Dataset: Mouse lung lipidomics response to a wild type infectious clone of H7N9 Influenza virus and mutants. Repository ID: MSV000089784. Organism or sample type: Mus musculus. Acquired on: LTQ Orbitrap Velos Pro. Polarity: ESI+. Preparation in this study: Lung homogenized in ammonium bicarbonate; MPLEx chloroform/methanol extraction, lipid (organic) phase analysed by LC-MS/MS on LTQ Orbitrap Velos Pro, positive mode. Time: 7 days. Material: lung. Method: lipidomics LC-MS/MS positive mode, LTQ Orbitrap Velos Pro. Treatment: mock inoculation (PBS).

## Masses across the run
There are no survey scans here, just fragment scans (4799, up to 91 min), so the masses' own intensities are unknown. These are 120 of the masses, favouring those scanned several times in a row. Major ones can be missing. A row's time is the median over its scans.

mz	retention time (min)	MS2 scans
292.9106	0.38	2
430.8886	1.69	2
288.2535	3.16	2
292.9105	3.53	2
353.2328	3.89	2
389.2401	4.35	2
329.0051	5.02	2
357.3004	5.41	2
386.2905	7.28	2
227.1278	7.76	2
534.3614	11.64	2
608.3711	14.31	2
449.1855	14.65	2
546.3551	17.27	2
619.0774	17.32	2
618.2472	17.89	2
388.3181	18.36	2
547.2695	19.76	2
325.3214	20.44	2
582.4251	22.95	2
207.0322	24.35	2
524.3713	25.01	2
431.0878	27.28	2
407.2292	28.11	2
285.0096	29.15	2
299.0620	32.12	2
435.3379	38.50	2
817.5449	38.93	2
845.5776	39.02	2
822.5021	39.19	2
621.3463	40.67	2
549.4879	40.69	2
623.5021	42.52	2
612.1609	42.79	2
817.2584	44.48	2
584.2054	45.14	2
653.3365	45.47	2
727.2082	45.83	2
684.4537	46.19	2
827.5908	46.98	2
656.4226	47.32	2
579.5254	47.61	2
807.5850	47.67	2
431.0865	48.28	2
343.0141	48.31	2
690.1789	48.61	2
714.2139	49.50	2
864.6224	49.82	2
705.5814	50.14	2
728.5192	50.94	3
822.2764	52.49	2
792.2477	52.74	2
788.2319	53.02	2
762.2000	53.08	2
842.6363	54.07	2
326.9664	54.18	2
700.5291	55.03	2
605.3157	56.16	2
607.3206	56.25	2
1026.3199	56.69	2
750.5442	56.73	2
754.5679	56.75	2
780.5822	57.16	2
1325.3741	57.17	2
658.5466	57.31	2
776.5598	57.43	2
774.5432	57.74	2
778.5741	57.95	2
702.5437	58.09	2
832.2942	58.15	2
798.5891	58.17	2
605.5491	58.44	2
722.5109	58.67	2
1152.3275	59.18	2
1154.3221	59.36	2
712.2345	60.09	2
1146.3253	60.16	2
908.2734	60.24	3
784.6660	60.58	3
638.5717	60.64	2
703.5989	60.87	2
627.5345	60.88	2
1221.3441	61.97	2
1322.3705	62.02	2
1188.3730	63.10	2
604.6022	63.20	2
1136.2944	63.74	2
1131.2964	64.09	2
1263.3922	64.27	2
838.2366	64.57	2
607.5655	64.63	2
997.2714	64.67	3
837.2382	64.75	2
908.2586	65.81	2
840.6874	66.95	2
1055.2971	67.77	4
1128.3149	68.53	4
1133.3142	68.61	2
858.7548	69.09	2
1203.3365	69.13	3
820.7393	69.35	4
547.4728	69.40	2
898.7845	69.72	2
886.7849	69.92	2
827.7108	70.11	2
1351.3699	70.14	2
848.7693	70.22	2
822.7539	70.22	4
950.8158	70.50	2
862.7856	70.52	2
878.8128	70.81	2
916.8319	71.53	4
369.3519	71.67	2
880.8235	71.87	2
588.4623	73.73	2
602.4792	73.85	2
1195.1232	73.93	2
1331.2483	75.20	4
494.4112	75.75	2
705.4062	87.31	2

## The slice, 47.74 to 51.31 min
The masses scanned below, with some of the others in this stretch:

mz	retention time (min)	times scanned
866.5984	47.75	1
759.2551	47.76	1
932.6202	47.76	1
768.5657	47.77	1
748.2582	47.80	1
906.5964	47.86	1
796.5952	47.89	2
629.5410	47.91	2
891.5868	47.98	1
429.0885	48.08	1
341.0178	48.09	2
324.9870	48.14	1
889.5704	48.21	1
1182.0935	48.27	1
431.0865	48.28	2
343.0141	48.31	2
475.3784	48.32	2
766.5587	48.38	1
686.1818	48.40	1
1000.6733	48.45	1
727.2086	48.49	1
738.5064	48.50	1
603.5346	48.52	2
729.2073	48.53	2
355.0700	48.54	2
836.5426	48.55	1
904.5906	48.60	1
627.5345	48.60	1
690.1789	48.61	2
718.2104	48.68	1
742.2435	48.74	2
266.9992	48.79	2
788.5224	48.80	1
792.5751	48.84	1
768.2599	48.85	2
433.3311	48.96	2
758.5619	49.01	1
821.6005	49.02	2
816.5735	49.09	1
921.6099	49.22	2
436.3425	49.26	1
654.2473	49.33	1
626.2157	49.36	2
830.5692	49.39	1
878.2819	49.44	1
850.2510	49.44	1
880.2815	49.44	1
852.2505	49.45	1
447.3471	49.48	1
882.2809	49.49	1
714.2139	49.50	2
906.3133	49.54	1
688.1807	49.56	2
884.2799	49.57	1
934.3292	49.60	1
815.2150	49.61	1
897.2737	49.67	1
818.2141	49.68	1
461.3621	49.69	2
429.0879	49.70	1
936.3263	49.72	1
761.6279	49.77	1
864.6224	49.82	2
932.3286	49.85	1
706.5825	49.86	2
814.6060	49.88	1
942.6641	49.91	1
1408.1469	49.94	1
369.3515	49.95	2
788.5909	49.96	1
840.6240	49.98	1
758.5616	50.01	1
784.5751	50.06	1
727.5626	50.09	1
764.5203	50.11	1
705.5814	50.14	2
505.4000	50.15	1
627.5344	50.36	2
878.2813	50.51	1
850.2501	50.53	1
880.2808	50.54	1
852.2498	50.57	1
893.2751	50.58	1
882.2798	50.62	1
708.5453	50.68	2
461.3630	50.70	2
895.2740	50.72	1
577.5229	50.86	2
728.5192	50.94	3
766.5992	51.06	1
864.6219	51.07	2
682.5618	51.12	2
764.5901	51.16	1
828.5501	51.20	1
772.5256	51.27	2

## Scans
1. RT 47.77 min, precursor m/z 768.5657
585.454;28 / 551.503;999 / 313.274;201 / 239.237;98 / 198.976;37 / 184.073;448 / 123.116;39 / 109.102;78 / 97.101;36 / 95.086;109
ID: Fragments with one fitting formula: 109.102 C8H13+, 95.086 C7H11+.

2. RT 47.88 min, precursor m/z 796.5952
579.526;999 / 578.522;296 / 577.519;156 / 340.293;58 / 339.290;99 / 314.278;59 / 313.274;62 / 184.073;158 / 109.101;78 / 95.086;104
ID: Fragments with one fitting formula: 109.101 C8H13+, 95.086 C7H11+.

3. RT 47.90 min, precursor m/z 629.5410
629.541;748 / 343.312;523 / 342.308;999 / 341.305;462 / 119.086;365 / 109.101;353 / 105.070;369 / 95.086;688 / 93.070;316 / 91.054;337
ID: Best ion formula, uncertain: C41H71O4+. What was isolated is the M+2 isotope of that ion. (p = 0.63)

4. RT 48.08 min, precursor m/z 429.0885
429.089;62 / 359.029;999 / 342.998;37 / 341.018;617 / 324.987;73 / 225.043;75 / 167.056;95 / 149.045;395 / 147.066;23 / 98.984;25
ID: Reads as siloxane background ion. (p = 0.95)

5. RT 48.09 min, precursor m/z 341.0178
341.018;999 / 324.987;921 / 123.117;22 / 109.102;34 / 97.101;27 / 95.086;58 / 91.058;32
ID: Tentative formulas, best first: C10H15O9P2+ 0.34. Fragments with one fitting formula: 95.086 C7H11+.

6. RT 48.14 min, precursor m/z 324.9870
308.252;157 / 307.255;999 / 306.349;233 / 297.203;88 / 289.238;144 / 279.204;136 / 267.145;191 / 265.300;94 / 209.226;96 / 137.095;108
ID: No annotation.

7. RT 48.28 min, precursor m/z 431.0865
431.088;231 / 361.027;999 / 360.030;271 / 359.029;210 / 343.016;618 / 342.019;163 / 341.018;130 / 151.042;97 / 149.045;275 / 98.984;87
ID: Reads as metal adduct ion. (p = 0.54)

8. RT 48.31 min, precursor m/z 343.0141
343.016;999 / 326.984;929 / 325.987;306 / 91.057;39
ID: Tentative formulas, best first: C9H12N4NaO5S2+ 0.25. Losses from the precursor: NH3 to 325.987.

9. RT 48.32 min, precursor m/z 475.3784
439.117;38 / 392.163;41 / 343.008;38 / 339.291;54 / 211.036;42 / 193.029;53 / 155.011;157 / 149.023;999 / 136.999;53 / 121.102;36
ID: Best ion formula, uncertain: C30H51O4+. (p = 0.65).
Ranked candidates for C30H50O4 [M+H]+:
2-docosoxycarbonylbenzoic acid, CCCCCCCCCCCCCCCCCCCCCCOC(=O)c1ccccc1C(=O)O: 0.14
Diundecyl phthalate, CCCCCCCCCCCOC(=O)c1ccccc1C(=O)OCCCCCCCCCCC: 0.12
bis(9-methyldecyl) benzene-1,2-dicarboxylate, CC(C)CCCCCCCCOC(=O)c1ccccc1C(=O)OCCCCCCCCC(C)C: 0.05
bis(2-ethylnonyl) benzene-1,2-dicarboxylate, CCCCCCCC(CC)COC(=O)c1ccccc1C(=O)OCC(CC)CCCCCCC: 0.03
2-(20-methylhenicosoxycarbonyl)benzoic acid, CC(C)CCCCCCCCCCCCCCCCCCCOC(=O)c1ccccc1C(=O)O: 0.03
not listed: 0.63
Peaks:
149.023 = C8H5O3+
339.291 = C21H39O3+

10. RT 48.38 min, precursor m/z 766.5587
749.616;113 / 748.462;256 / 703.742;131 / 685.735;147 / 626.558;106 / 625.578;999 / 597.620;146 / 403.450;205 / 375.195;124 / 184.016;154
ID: Likely formula C40H77O10P ([M+NH4]+, ion C40H81NO10P+). (p = 0.76).
Peaks:
184.016 = C7H7NO3P+
597.620 = C39H81O3+
625.578 = C39H77O5+

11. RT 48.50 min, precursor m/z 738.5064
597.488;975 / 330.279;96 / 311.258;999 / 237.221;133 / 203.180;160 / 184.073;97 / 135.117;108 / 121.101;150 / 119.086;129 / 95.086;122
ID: Ion formula C41H73NO8P+; adduct and structure open. (p = 1.00).
Peaks:
95.086 = C7H11+
119.086 = C9H11+
121.101 = C9H13+
135.117 = C10H15+
184.073 = C5H15NO4P+
203.180 = C15H23+
237.221 = C16H29O+
311.258 = C19H35O3+
330.279 = C22H36NO+
597.488 = C39H65O4+

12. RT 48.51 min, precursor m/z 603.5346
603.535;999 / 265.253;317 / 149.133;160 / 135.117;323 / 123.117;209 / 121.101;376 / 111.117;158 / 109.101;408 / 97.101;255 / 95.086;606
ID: Likely formula C39H72O5 ([M+H-H2O]+, ion C39H71O4+). (p = 0.96).
Peaks:
95.086 = C7H11+
97.101 = C7H13+
109.101 = C8H13+
111.117 = C8H15+
121.101 = C9H13+
123.117 = C9H15+
135.117 = C10H15+
149.133 = C11H17+
265.253 = C18H33O+
603.535 = precursor

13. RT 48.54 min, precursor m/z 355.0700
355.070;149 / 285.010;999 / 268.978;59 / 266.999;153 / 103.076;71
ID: Reads as siloxane background ion. (p = 0.95)

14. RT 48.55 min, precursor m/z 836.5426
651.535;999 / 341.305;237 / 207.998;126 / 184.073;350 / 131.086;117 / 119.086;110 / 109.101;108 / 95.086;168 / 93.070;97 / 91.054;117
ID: Level 3: PS 40:6 | C46H78NO10P | [M+H]+.
Peaks:
91.054 = C7H7+
93.070 = C7H9+
95.086 = C7H11+
109.101 = C8H13+
119.086 = C9H11+
131.086 = C10H11+
341.305 = C21H41O3+

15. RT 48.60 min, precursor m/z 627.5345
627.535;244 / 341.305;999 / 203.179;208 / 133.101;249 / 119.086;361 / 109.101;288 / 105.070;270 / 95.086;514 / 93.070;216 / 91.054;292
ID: Likely formula C41H72O5 ([M+H-H2O]+, ion C41H71O4+). (p = 0.95).
Peaks:
91.054 = C7H7+
93.070 = C7H9+
95.086 = C7H11+
105.070 = C8H9+
109.101 = C8H13+
119.086 = C9H11+
133.101 = C10H13+
203.179 = C15H23+
341.305 = C21H41O3+
627.535 = precursor

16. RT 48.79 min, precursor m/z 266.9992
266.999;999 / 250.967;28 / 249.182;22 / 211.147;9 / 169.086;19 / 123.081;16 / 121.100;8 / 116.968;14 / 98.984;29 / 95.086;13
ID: No annotation.

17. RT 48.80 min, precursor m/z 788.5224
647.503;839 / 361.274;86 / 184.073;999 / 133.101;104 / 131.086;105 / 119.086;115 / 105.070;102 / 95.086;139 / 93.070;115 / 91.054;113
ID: Ion formula C45H75NO8P+; adduct and structure open. (p = 1.00).
Peaks:
91.054 = C7H7+
93.070 = C7H9+
95.086 = C7H11+
105.070 = C8H9+
119.086 = C9H11+
131.086 = C10H11+
133.101 = C10H13+
184.073 = C5H15NO4P+
361.274 = C23H37O3+
647.503 = C43H67O4+

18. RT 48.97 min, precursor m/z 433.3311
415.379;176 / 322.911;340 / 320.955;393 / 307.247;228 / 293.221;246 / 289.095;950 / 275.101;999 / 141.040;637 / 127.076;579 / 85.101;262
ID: Best ion formula, uncertain: C27H45O4+. Some main peaks are unassigned, so the spectrum may be mixed.

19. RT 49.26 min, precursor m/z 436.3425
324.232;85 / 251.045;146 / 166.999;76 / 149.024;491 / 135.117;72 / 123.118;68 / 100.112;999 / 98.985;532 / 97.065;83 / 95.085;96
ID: Fragments with one fitting formula: 135.117 C10H15+, 123.118 C9H15+, 100.112 C6H14N+, 97.065 C6H9O+, 95.085 C7H11+.

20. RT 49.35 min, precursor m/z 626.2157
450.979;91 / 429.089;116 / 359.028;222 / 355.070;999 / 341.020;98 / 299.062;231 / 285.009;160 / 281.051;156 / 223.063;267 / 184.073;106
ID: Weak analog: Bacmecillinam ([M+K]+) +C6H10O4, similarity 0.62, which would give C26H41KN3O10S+.

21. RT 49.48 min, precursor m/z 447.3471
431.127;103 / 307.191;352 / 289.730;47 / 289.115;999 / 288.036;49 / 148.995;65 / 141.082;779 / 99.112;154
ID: Best ion formula, uncertain: C28H47O4+. Some main peaks are unassigned, so the spectrum may be mixed.

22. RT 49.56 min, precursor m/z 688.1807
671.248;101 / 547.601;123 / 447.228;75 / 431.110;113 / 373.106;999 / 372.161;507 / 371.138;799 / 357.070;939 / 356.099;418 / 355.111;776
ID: Reads as siloxane background ion. A better scan would help confirm this. (p = 0.93)

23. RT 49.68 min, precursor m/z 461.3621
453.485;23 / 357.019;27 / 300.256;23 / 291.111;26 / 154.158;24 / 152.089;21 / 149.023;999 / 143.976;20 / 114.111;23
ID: Best ion formula, uncertain: C29H49O4+. (p = 0.61).
Ranked candidates for C29H48O4 [M+H]+:
1-O-decyl 2-O-undecyl benzene-1,2-dicarboxylate, CCCCCCCCCCCOC(=O)c1ccccc1C(=O)OCCCCCCCCCC: 0.16
1-O-decyl 2-O-(9-methyldecyl) benzene-1,2-dicarboxylate, CCCCCCCCCCOC(=O)c1ccccc1C(=O)OCCCCCCCCC(C)C: 0.05
1-O-hexadecyl 2-O-(3-methylbutyl) benzene-1,2-dicarboxylate, CCCCCCCCCCCCCCCCOC(=O)c1ccccc1C(=O)OCCC(C)C: 0.04
CCCCCCCCCCCCCCOC(=O)c1ccccc1C(=O)OC(C)CCC(C)C: 0.03
2-O-(8-methylnonyl) 1-O-undecyl benzene-1,2-dicarboxylate, CCCCCCCCCCCOC(=O)c1ccccc1C(=O)OCCCCCCCC(C)C: 0.03
not listed: 0.69
Peaks:
149.023 = C8H5O3+

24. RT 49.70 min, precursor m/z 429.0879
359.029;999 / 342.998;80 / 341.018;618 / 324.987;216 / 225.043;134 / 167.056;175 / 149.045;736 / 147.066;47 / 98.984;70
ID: Reads as siloxane background ion. (p = 0.95)

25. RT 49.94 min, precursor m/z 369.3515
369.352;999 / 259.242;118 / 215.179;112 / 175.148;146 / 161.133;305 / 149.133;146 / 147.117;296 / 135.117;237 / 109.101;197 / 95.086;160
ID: Ion formula C27H45+; adduct and structure open. (p = 1.00).
Peaks:
95.086 = C7H11+
109.101 = C8H13+
135.117 = C10H15+
147.117 = C11H15+
149.133 = C11H17+
161.133 = C12H17+
175.148 = C13H19+
215.179 = C16H23+
259.242 = C19H31+
369.352 = precursor

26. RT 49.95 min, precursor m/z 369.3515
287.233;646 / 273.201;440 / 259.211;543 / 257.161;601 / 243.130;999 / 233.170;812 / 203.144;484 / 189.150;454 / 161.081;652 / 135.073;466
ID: Ion formula C27H45+; adduct and structure open. A better scan would help confirm this. Some main peaks are unassigned, so the spectrum may be mixed.

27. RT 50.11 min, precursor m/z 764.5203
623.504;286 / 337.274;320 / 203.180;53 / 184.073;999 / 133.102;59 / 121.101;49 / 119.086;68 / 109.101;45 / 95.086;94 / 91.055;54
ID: Ion formula C43H75NO8P+; adduct and structure open. (p = 1.00).
Peaks:
91.055 = C7H7+
95.086 = C7H11+
109.101 = C8H13+
119.086 = C9H11+
121.101 = C9H13+
133.102 = C10H13+
184.073 = C5H15NO4P+
203.180 = C15H23+
337.274 = C21H37O3+
623.504 = C41H67O4+

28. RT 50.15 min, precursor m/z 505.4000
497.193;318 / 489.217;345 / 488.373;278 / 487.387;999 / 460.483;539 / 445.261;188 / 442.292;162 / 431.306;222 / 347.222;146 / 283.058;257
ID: Best ion formula, uncertain: C30H53N2O4+.

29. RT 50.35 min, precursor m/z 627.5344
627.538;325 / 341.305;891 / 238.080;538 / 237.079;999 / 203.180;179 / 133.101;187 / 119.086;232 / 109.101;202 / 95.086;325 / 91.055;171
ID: Best ion formula, uncertain: C41H71O4+. (p = 0.69).
Peaks:
91.055 = C7H7+
95.086 = C7H11+
109.101 = C8H13+
119.086 = C9H11+
133.101 = C10H13+
203.180 = C15H23+
341.305 = C21H41O3+
627.538 = precursor

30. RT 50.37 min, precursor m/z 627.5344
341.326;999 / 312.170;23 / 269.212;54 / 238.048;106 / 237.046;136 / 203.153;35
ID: Best ion formula, uncertain: C39H72NaO4+. Another ion of the same compound would help confirm this. Some main peaks are unassigned, so the spectrum may be mixed.

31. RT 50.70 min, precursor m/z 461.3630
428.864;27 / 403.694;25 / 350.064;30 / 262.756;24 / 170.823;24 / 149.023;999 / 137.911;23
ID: Best ion formula, uncertain: C29H49O4+. (p = 0.66).
Ranked candidates for C29H48O4 [M+H]+:
1-O-decyl 2-O-undecyl benzene-1,2-dicarboxylate, CCCCCCCCCCCOC(=O)c1ccccc1C(=O)OCCCCCCCCCC: 0.21
1-O-decyl 2-O-(9-methyldecyl) benzene-1,2-dicarboxylate, CCCCCCCCCCOC(=O)c1ccccc1C(=O)OCCCCCCCCC(C)C: 0.05
CCCCCCCCCCCCCCOC(=O)c1ccccc1C(=O)OC(C)CCC(C)C: 0.04
2-O-(8-methylnonyl) 1-O-undecyl benzene-1,2-dicarboxylate, CCCCCCCCCCCOC(=O)c1ccccc1C(=O)OCCCCCCCC(C)C: 0.03
not listed: 0.67
Peaks:
149.023 = C8H5O3+

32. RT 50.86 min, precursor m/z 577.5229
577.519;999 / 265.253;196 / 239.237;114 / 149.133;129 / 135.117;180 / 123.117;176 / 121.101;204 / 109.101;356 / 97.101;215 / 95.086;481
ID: Fragments with one fitting formula: 149.133 C11H17+, 135.117 C10H15+, 123.117 C9H15+, 121.101 C9H13+, 109.101 C8H13+, 97.101 C7H13+, 95.086 C7H11+.

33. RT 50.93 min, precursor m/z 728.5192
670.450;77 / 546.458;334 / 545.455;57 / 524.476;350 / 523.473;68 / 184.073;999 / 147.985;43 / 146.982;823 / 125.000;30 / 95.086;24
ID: Ion formula C38H76NNaO8P+; adduct and structure open. (p = 0.95).
Peaks:
146.982 = C2H5NaO4P+

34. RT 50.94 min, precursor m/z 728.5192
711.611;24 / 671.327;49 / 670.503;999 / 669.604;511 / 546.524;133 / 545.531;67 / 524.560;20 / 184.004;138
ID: Ion formula C38H76NNaO8P+; adduct and structure open. A better scan would help confirm this. Some main peaks are unassigned, so the spectrum may be mixed.

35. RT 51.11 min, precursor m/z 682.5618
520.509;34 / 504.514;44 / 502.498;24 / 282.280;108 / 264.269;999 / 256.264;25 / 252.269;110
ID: Likely formula C40H77NO8 ([M+H-H2O]+, ion C40H76NO7+). (p = 0.99).
Peaks:
252.269 = C17H34N+
264.269 = C18H34N+
282.280 = C18H36NO+
504.514 = C34H66NO+

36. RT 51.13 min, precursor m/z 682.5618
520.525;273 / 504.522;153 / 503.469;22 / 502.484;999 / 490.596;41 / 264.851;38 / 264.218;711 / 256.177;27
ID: Likely the lipid HexCer 34:1;O2 (C40H77NO8, [M+H-H2O]+). A better scan would help confirm this. (p = 0.75).
Peaks:
264.218 = C13H30NO4+
502.484 = C30H64NO4+

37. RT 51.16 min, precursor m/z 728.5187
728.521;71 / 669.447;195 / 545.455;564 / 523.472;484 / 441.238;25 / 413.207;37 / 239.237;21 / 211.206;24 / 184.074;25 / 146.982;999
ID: Likely formula C38H76NO8P ([M+Na]+, ion C38H76NNaO8P+). (p = 0.90).
Peaks:
146.982 = C2H5NaO4P+
669.447 = C35H67NaO8P+ loss of C3H9N
728.521 = precursor

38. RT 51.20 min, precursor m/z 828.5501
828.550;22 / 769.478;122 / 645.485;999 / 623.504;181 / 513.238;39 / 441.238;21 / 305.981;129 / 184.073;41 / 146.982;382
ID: Likely formula C46H80NO8P ([M+Na]+, ion C46H80NNaO8P+). (p = 0.97).
Peaks:
146.982 = C2H5NaO4P+
769.478 = C43H71NaO8P+ loss of C3H9N
828.550 = precursor

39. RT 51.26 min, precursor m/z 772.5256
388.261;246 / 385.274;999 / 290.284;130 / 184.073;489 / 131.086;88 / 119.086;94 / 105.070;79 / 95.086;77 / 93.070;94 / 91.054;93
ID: Ion formula C45H75NO7P+; adduct and structure open. (p = 0.99).
Peaks:
91.054 = C7H7+
93.070 = C7H9+
95.086 = C7H11+
105.070 = C8H9+
119.086 = C9H11+
131.086 = C10H11+
184.073 = C5H15NO4P+
290.284 = C20H36N+
385.274 = C25H37O3+
388.261 = C20H39NO4P+

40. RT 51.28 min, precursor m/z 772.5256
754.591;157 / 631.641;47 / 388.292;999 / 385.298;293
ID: Ion formula C45H75NO7P+; adduct and structure open. A better scan would help confirm this.

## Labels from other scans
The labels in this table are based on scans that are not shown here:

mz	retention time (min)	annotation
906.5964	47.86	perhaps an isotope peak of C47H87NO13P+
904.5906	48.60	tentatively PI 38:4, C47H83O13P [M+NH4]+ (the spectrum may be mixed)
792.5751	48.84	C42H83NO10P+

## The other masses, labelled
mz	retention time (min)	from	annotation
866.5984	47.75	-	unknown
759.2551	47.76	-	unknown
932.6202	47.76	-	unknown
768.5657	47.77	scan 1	unknown
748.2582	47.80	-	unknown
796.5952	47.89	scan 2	unknown
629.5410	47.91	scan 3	perhaps an isotope peak of C41H71O4+
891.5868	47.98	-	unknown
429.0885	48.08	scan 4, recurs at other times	probably a siloxane background ion (perhaps background, or a peak's tail)
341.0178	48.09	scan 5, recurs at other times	unknown (perhaps background, or a peak's tail)
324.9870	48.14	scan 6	unknown
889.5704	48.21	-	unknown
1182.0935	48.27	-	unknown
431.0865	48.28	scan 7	probably a metal adduct ion
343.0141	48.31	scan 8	unknown
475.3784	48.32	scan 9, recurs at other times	tentatively C30H51O4+ (perhaps background, or a peak's tail)
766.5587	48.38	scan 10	probably C40H77O10P [M+NH4]+
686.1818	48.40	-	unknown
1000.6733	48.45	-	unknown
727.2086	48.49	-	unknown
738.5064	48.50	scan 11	C41H73NO8P+
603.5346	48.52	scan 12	probably C39H72O5 [M+H-H2O]+
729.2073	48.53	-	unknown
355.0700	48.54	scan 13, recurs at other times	probably a siloxane background ion (perhaps background, or a peak's tail)
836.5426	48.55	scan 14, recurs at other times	PS 40:6, C46H78NO10P [M+H]+ (perhaps background, or a peak's tail)
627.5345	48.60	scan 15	probably C41H72O5 [M+H-H2O]+
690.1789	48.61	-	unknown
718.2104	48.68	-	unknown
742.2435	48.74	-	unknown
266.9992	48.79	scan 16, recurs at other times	unknown (perhaps background, or a peak's tail)
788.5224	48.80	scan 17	C45H75NO8P+
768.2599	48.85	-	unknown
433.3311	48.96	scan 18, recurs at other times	tentatively C27H45O4+ (the spectrum may be mixed) (perhaps background, or a peak's tail)
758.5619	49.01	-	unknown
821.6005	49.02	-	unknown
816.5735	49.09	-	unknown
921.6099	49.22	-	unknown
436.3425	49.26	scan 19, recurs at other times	unknown (perhaps background, or a peak's tail)
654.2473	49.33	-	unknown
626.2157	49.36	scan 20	unknown
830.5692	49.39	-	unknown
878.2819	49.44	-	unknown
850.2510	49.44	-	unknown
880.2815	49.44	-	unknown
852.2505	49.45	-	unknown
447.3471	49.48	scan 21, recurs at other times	tentatively C28H47O4+ (the spectrum may be mixed) (perhaps background, or a peak's tail)
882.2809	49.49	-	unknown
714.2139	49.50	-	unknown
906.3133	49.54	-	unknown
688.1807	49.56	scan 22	probably a siloxane background ion
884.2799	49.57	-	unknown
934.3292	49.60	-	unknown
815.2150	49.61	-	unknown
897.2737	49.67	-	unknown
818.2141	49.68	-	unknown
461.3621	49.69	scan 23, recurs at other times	tentatively C29H49O4+ (perhaps background, or a peak's tail)
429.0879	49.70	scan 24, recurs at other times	probably a siloxane background ion (perhaps background, or a peak's tail)
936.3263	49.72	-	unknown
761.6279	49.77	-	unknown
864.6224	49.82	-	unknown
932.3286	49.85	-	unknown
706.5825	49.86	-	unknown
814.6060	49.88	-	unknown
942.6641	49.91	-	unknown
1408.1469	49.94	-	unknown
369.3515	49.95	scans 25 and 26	C27H45+
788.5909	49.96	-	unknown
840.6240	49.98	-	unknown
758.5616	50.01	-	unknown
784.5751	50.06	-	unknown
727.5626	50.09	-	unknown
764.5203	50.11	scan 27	C43H75NO8P+
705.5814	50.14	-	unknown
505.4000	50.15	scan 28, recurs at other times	tentatively C30H53N2O4+ (perhaps background, or a peak's tail)
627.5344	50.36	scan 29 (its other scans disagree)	tentatively C41H71O4+
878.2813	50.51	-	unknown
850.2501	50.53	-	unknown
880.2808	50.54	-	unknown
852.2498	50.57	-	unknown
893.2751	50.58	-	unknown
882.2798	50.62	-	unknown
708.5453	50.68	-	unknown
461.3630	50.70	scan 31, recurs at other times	tentatively C29H49O4+ (perhaps background, or a peak's tail)
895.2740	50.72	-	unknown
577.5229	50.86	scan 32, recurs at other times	unknown (perhaps background, or a peak's tail)
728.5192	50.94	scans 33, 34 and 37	probably C38H76NO8P [M+Na]+
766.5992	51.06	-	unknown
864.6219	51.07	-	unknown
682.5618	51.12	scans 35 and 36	likely HexCer 34:1;O2, C40H77NO8 [M+H-H2O]+
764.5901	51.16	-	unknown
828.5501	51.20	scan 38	probably C46H80NO8P [M+Na]+
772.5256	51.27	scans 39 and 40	C45H75NO7P+